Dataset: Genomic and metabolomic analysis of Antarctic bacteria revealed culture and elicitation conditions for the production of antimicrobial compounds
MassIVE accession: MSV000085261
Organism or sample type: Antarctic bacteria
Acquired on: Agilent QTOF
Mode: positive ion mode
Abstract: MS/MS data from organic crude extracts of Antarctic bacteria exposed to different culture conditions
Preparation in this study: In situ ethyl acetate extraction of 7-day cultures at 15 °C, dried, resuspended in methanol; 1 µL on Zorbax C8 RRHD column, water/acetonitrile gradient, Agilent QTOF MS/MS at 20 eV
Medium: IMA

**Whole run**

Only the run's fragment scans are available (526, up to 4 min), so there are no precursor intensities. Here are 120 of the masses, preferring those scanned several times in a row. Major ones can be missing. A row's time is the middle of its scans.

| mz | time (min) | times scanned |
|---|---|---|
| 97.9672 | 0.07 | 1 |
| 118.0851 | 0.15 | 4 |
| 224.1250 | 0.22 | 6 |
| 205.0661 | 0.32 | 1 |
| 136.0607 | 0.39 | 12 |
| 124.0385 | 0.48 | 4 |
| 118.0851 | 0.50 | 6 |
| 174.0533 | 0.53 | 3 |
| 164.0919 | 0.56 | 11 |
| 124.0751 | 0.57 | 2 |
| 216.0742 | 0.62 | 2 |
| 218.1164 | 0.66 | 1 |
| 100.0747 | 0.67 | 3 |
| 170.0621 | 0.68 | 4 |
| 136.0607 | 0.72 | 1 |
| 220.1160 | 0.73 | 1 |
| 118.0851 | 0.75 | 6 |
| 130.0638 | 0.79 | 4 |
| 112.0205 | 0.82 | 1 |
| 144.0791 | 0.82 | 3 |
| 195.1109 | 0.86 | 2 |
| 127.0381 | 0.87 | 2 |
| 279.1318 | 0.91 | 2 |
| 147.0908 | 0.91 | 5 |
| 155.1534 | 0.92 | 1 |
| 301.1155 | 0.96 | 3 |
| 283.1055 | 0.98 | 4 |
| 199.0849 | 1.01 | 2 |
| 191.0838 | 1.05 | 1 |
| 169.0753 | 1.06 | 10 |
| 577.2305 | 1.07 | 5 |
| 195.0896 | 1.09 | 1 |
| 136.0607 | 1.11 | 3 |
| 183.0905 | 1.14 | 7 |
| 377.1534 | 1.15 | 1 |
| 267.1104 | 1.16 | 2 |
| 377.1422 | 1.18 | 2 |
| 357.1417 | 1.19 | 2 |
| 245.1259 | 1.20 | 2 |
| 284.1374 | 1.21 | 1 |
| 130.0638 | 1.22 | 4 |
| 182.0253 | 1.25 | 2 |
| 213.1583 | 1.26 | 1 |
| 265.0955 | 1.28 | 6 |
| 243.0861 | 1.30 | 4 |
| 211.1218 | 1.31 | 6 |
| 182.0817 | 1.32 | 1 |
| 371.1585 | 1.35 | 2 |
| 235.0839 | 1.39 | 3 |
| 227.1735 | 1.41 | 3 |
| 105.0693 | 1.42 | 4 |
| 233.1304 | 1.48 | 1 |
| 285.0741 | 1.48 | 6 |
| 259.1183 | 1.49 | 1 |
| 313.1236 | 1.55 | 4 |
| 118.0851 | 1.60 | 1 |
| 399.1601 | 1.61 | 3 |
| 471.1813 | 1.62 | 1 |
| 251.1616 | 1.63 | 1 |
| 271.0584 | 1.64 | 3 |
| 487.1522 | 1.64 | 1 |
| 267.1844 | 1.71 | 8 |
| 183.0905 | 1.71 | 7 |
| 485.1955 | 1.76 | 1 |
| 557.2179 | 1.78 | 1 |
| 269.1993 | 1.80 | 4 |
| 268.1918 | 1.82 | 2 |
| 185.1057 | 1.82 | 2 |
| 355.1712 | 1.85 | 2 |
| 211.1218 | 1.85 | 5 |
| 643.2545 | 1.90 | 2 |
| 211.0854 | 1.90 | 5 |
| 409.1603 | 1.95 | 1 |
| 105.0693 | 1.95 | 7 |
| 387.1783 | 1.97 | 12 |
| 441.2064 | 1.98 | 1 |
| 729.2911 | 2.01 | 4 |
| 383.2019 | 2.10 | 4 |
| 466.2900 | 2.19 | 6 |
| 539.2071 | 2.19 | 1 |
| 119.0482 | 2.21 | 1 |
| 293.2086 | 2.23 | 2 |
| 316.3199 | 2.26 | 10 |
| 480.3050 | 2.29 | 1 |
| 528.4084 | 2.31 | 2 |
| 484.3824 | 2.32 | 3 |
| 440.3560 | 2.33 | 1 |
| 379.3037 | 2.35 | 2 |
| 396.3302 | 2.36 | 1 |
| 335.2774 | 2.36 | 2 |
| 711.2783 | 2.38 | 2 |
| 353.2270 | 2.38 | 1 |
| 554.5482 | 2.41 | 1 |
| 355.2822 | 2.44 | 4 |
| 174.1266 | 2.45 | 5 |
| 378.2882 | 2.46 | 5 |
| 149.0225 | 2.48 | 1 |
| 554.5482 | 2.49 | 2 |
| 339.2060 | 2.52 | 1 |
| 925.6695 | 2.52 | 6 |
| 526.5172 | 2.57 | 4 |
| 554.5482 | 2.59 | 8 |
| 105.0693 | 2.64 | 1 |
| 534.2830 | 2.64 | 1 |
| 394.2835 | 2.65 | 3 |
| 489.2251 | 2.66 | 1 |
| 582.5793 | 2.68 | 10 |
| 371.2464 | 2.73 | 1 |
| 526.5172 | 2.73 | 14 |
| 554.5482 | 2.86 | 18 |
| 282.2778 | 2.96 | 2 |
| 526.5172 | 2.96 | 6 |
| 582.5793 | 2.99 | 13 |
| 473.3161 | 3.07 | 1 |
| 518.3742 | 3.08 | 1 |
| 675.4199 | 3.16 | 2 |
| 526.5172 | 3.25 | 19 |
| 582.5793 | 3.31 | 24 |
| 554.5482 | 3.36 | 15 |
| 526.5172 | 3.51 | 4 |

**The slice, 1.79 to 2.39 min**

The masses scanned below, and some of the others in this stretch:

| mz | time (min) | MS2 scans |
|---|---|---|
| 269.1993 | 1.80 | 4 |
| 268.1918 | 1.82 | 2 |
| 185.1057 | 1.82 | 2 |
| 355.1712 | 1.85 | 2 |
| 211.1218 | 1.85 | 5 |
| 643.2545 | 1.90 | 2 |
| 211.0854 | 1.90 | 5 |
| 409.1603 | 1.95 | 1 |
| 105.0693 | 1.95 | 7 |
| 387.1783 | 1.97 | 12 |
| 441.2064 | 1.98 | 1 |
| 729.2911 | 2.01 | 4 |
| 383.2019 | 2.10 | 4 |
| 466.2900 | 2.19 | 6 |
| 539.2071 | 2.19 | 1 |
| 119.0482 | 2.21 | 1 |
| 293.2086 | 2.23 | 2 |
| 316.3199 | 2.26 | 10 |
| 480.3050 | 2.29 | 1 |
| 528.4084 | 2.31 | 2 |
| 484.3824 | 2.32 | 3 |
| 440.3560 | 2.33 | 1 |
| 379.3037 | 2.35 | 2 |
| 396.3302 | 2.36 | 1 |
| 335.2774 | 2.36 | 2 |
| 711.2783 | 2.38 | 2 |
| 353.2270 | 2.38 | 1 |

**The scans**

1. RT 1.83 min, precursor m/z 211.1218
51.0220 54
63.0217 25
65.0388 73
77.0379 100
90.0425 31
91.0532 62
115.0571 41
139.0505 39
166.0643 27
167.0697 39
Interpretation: Ion C14H15N2+, likely [M+H]+ of C14H14N2; structure open. Confidence 0.86.
Possible structures for C14H14N2 [M+H]+ (probability):
  N,N-diphenylaziridin-1-amine, c1ccc(N(c2ccccc2)N2CC2)cc1 (0.07)
  2-ethenyl-1,1-diphenylhydrazine, C=CNN(c1ccccc1)c1ccccc1 (0.05)
  something else (0.88)
Assigned peaks:
  166.0643 C12H8N+ loss of C2H7N
  91.0532 C7H7+
  77.0379 C6H5+
  65.0388 C5H5+
  63.0217 C5H3+
  51.0220 C4H3+

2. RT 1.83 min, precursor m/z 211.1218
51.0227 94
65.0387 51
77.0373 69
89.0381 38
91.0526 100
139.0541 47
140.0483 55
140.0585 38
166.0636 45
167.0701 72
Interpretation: Ion C14H15N2+, likely [M+H]+ of C14H14N2; structure open. Confidence 0.86.
Possible structures for C14H14N2 [M+H]+ (probability):
  N,N-diphenylaziridin-1-amine, c1ccc(N(c2ccccc2)N2CC2)cc1 (0.07)
  2-ethenyl-1,1-diphenylhydrazine, C=CNN(c1ccccc1)c1ccccc1 (0.05)
  something else (0.88)
Assigned peaks:
  166.0636 C12H8N+ loss of C2H7N
  140.0483 C10H6N+ loss of C4H9N
  139.0541 C11H7+ loss of C3H8N2
  91.0526 C7H7+
  89.0381 C7H5+
  77.0373 C6H5+
  65.0387 C5H5+
  51.0227 C4H3+

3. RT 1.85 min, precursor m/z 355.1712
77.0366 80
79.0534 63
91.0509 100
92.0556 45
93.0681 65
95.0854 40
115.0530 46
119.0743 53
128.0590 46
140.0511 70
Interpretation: Fragments with one fitting formula: 95.0854 C7H11+.

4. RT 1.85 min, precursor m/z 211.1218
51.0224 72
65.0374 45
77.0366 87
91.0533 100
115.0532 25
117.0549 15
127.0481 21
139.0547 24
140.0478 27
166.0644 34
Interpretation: Ion C14H15N2+, likely [M+H]+ of C14H14N2; structure open. Confidence 0.87.
Possible structures for C14H14N2 [M+H]+ (probability):
  N,N-diphenylaziridin-1-amine, c1ccc(N(c2ccccc2)N2CC2)cc1 (0.07)
  2-ethenyl-1,1-diphenylhydrazine, C=CNN(c1ccccc1)c1ccccc1 (0.05)
  something else (0.88)
Assigned peaks:
  166.0644 C12H8N+ loss of C2H7N
  140.0478 C10H6N+ loss of C4H9N
  139.0547 C11H7+ loss of C3H8N2
  115.0532 C9H7+ loss of C5H8N2
  91.0533 C7H7+
  65.0374 C5H5+
  51.0224 C4H3+

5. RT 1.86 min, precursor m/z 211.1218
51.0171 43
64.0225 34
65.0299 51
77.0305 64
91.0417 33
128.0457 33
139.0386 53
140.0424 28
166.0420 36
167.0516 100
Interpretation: Best ion formula, uncertain: C14H15N2+. A better scan would help confirm this. Much of the strong signal is not assigned to this ion.

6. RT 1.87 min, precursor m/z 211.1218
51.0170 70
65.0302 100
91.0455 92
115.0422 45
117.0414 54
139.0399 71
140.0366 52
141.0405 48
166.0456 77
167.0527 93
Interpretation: Best ion formula, uncertain: C14H15N2+. A better scan would help confirm this. Much of the strong signal is not assigned to this ion.

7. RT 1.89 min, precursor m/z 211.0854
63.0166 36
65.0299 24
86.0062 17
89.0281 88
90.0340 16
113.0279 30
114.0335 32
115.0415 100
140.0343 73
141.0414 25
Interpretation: Best ion formula, uncertain: C13H11N2O+. A better scan would help confirm this. Much of the strong signal is not assigned to this ion.

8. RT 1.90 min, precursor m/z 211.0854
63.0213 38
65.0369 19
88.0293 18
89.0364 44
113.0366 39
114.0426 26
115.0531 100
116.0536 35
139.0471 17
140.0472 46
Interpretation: Ion C13H11N2O+, likely [M+H]+ of C13H10N2O; structure open. Confidence 0.86.
Assigned peaks:
  115.0531 C9H7+ loss of C4H4N2O
  113.0366 C9H5+ loss of C4H6N2O
  65.0369 C5H5+
  63.0213 C5H3+

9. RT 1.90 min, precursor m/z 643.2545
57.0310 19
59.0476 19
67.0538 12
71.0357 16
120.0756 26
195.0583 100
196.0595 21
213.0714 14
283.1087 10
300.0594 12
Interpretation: Fragments with one fitting formula: 59.0476 C3H7O+.

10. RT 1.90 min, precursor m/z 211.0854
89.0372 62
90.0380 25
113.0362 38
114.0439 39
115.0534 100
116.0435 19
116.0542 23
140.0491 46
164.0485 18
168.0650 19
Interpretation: Ion C13H11N2O+, likely [M+H]+ of C13H10N2O; structure open. Confidence 0.83.
Assigned peaks:
  140.0491 C10H6N+ loss of C3H5NO
  115.0534 C9H7+ loss of C4H4N2O
  89.0372 C7H5+

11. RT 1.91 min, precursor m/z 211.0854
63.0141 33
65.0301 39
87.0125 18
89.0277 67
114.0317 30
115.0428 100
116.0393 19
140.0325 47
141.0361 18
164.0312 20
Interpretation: Best ion formula, uncertain: C13H11N2O+. A better scan would help confirm this. Much of the strong signal is not assigned to this ion.

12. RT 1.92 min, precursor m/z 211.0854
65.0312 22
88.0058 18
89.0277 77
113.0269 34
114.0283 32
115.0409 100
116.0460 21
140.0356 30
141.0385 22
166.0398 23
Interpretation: Best ion formula, uncertain: C13H11N2O+. A better scan would help confirm this. Much of the strong signal is not assigned to this ion.

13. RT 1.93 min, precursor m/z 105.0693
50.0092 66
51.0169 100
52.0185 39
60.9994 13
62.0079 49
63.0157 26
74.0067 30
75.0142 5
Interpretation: Composition C8H9+; not identified further. Much of the strong signal is not assigned to this ion.

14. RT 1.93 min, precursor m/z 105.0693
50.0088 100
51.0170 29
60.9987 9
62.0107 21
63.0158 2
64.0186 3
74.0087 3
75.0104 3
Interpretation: Composition C8H9+; not identified further. Much of the strong signal is not assigned to this ion.

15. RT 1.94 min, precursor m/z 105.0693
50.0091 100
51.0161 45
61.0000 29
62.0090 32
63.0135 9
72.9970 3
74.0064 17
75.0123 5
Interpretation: Composition C8H9+; not identified further. Much of the strong signal is not assigned to this ion.

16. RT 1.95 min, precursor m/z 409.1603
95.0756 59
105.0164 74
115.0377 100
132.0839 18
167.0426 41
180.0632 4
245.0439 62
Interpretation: Fragments with one fitting formula: 105.0164 C3H5O4+. Candidate ion formulas, none certain: C19H25N2O8+, score 0.17.

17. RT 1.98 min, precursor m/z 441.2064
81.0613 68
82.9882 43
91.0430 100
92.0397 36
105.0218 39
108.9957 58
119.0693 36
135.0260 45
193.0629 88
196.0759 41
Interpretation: Fragments with one fitting formula: 119.0693 C5H11O3+.

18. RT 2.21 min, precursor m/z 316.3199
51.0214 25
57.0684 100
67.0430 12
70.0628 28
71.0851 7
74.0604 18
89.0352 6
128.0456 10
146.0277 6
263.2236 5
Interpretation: Composition C19H42NO2+; not identified further. Confidence 0.92.
Possible structures for C19H38O2 [M+NH4]+ (probability):
  Methyl stearate, CCCCCCCCCCCCCCCCCC(=O)OC (0.22)
  something else (0.78)
Assigned peaks:
  74.0604 C3H8NO+
  71.0851 C5H11+
  57.0684 C4H9+
  51.0214 C4H3+

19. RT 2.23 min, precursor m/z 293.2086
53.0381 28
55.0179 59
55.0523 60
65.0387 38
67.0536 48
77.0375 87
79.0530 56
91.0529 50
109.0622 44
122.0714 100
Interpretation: Ion C18H29O3+, likely [M+H]+ of C18H28O3; structure open. Confidence 0.82.
Assigned peaks:
  91.0529 C7H7+
  79.0530 C6H7+
  77.0375 C6H5+
  67.0536 C5H7+
  65.0387 C5H5+
  55.0179 C3H3O+
  53.0381 C4H5+

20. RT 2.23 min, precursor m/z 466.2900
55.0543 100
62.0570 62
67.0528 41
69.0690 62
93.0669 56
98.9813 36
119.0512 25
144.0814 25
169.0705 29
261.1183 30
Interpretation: Best ion formula, uncertain: C22H45NO7P+. A better scan would help confirm this.

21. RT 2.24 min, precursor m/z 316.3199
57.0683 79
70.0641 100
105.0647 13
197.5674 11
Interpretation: Composition C19H42NO2+; not identified further. Confidence 0.99.
Assigned peaks:
  57.0683 C4H9+

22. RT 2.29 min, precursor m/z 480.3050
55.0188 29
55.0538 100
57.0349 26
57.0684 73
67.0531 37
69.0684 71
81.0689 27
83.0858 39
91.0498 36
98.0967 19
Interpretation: Likely the lipid LPE 18:1 (C23H46NO7P, [M+H]+). Confidence 0.76.
Assigned peaks:
  98.0967 C6H12N+
  83.0858 C6H11+
  81.0689 C6H9+
  69.0684 C5H9+
  67.0531 C5H7+
  57.0684 C4H9+
  57.0349 C3H5O+
  55.0538 C4H7+
  55.0188 C3H3O+

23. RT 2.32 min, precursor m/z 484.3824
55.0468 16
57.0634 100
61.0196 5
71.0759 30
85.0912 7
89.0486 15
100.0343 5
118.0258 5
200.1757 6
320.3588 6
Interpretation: Best ion formula, uncertain: C24H54NO8+. A better scan would help confirm this. Much of the strong signal is not assigned to this ion.

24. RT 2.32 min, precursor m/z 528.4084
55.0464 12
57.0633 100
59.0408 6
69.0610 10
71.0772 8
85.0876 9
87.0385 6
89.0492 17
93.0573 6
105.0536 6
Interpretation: Best ion formula, uncertain: C26H58NO9+. A better scan would help confirm this. Much of the strong signal is not assigned to this ion.

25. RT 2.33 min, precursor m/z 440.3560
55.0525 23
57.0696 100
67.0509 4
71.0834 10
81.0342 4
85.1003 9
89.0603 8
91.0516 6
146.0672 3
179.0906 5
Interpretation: Ion C22H50NO7+, likely [M+NH4]+ of C22H46O7; structure open. Confidence 0.83.
Possible structures for C22H46O7 [M+NH4]+ (probability):
  CCCCCCCCCCOCCOCCOCCOCCOCCOCCO (0.50)
  something else (0.50)
Assigned peaks:
  179.0906 C7H15O5+
  89.0603 C4H9O2+
  85.1003 C6H13+
  81.0342 C5H5O+
  57.0696 C4H9+
  55.0525 C4H7+

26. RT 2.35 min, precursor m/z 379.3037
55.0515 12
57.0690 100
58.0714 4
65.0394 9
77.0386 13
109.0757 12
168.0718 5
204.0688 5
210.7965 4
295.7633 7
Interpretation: Best ion formula, uncertain: C20H43O6+. Another ion of the same compound would help confirm this. Confidence 0.76.
Assigned peaks:
  77.0386 C6H5+
  65.0394 C5H5+
  57.0690 C4H9+

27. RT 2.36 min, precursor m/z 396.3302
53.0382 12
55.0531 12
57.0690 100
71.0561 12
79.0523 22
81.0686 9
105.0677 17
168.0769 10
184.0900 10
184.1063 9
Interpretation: Ion C20H46NO6+, likely [M+NH4]+ of C20H42O6; structure open. A better scan would help confirm this. Confidence 0.72.
Possible structures for C20H42O6 [M+NH4]+ (probability):
  2-[2-[2-[2-(2-decoxyethoxy)ethoxy]ethoxy]ethoxy]ethanol, CCCCCCCCCCOCCOCCOCCOCCOCCO (0.27)
  CCCCCCC(C)CCOCCOCCOCCOCCOCCO (0.04)
  something else (0.69)
Assigned peaks:
  81.0686 C6H9+
  79.0523 C6H7+
  57.0690 C4H9+
  55.0531 C4H7+
  53.0382 C4H5+

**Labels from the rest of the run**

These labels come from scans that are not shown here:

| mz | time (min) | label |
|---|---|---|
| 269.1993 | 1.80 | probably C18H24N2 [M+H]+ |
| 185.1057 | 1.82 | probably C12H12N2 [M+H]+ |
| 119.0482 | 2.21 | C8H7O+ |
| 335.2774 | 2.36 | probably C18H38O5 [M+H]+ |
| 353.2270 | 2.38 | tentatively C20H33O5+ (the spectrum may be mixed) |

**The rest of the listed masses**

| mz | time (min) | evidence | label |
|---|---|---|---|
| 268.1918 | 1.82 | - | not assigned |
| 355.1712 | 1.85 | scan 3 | not assigned |
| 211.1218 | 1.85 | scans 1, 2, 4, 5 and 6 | probably C14H14N2 [M+H]+ |
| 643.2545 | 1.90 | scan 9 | not assigned |
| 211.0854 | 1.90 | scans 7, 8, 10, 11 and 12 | probably C13H10N2O [M+H]+ |
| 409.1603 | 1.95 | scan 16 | not assigned |
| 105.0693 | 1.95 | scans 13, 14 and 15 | probably C8H9+ (the spectrum may be mixed) |
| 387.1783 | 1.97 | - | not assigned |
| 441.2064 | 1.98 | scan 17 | not assigned |
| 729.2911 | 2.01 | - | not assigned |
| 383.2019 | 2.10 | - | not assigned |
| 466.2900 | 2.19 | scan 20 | tentatively C22H45NO7P+ |
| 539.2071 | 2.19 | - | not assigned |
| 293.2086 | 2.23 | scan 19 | probably C18H28O3 [M+H]+ |
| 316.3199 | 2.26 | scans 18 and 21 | C19H42NO2+ |
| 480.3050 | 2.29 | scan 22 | likely LPE 18:1, C23H46NO7P [M+H]+ |
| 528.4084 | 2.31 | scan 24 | tentatively C26H58NO9+ (the spectrum may be mixed) |
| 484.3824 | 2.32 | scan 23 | tentatively C24H54NO8+ (the spectrum may be mixed) |
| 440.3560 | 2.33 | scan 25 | probably C22H46O7 [M+NH4]+ |
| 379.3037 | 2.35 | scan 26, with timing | probably [M+H]+ of the molecule that gives 396.3302 (C20H42O6) |
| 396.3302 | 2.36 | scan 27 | probably C20H42O6 [M+NH4]+ |
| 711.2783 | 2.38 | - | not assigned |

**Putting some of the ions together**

- At 2.36 min, 2 masses probably come from one molecule, C20H42O6: 396.3302 [M+NH4]+ and 379.3037 [M+H]+.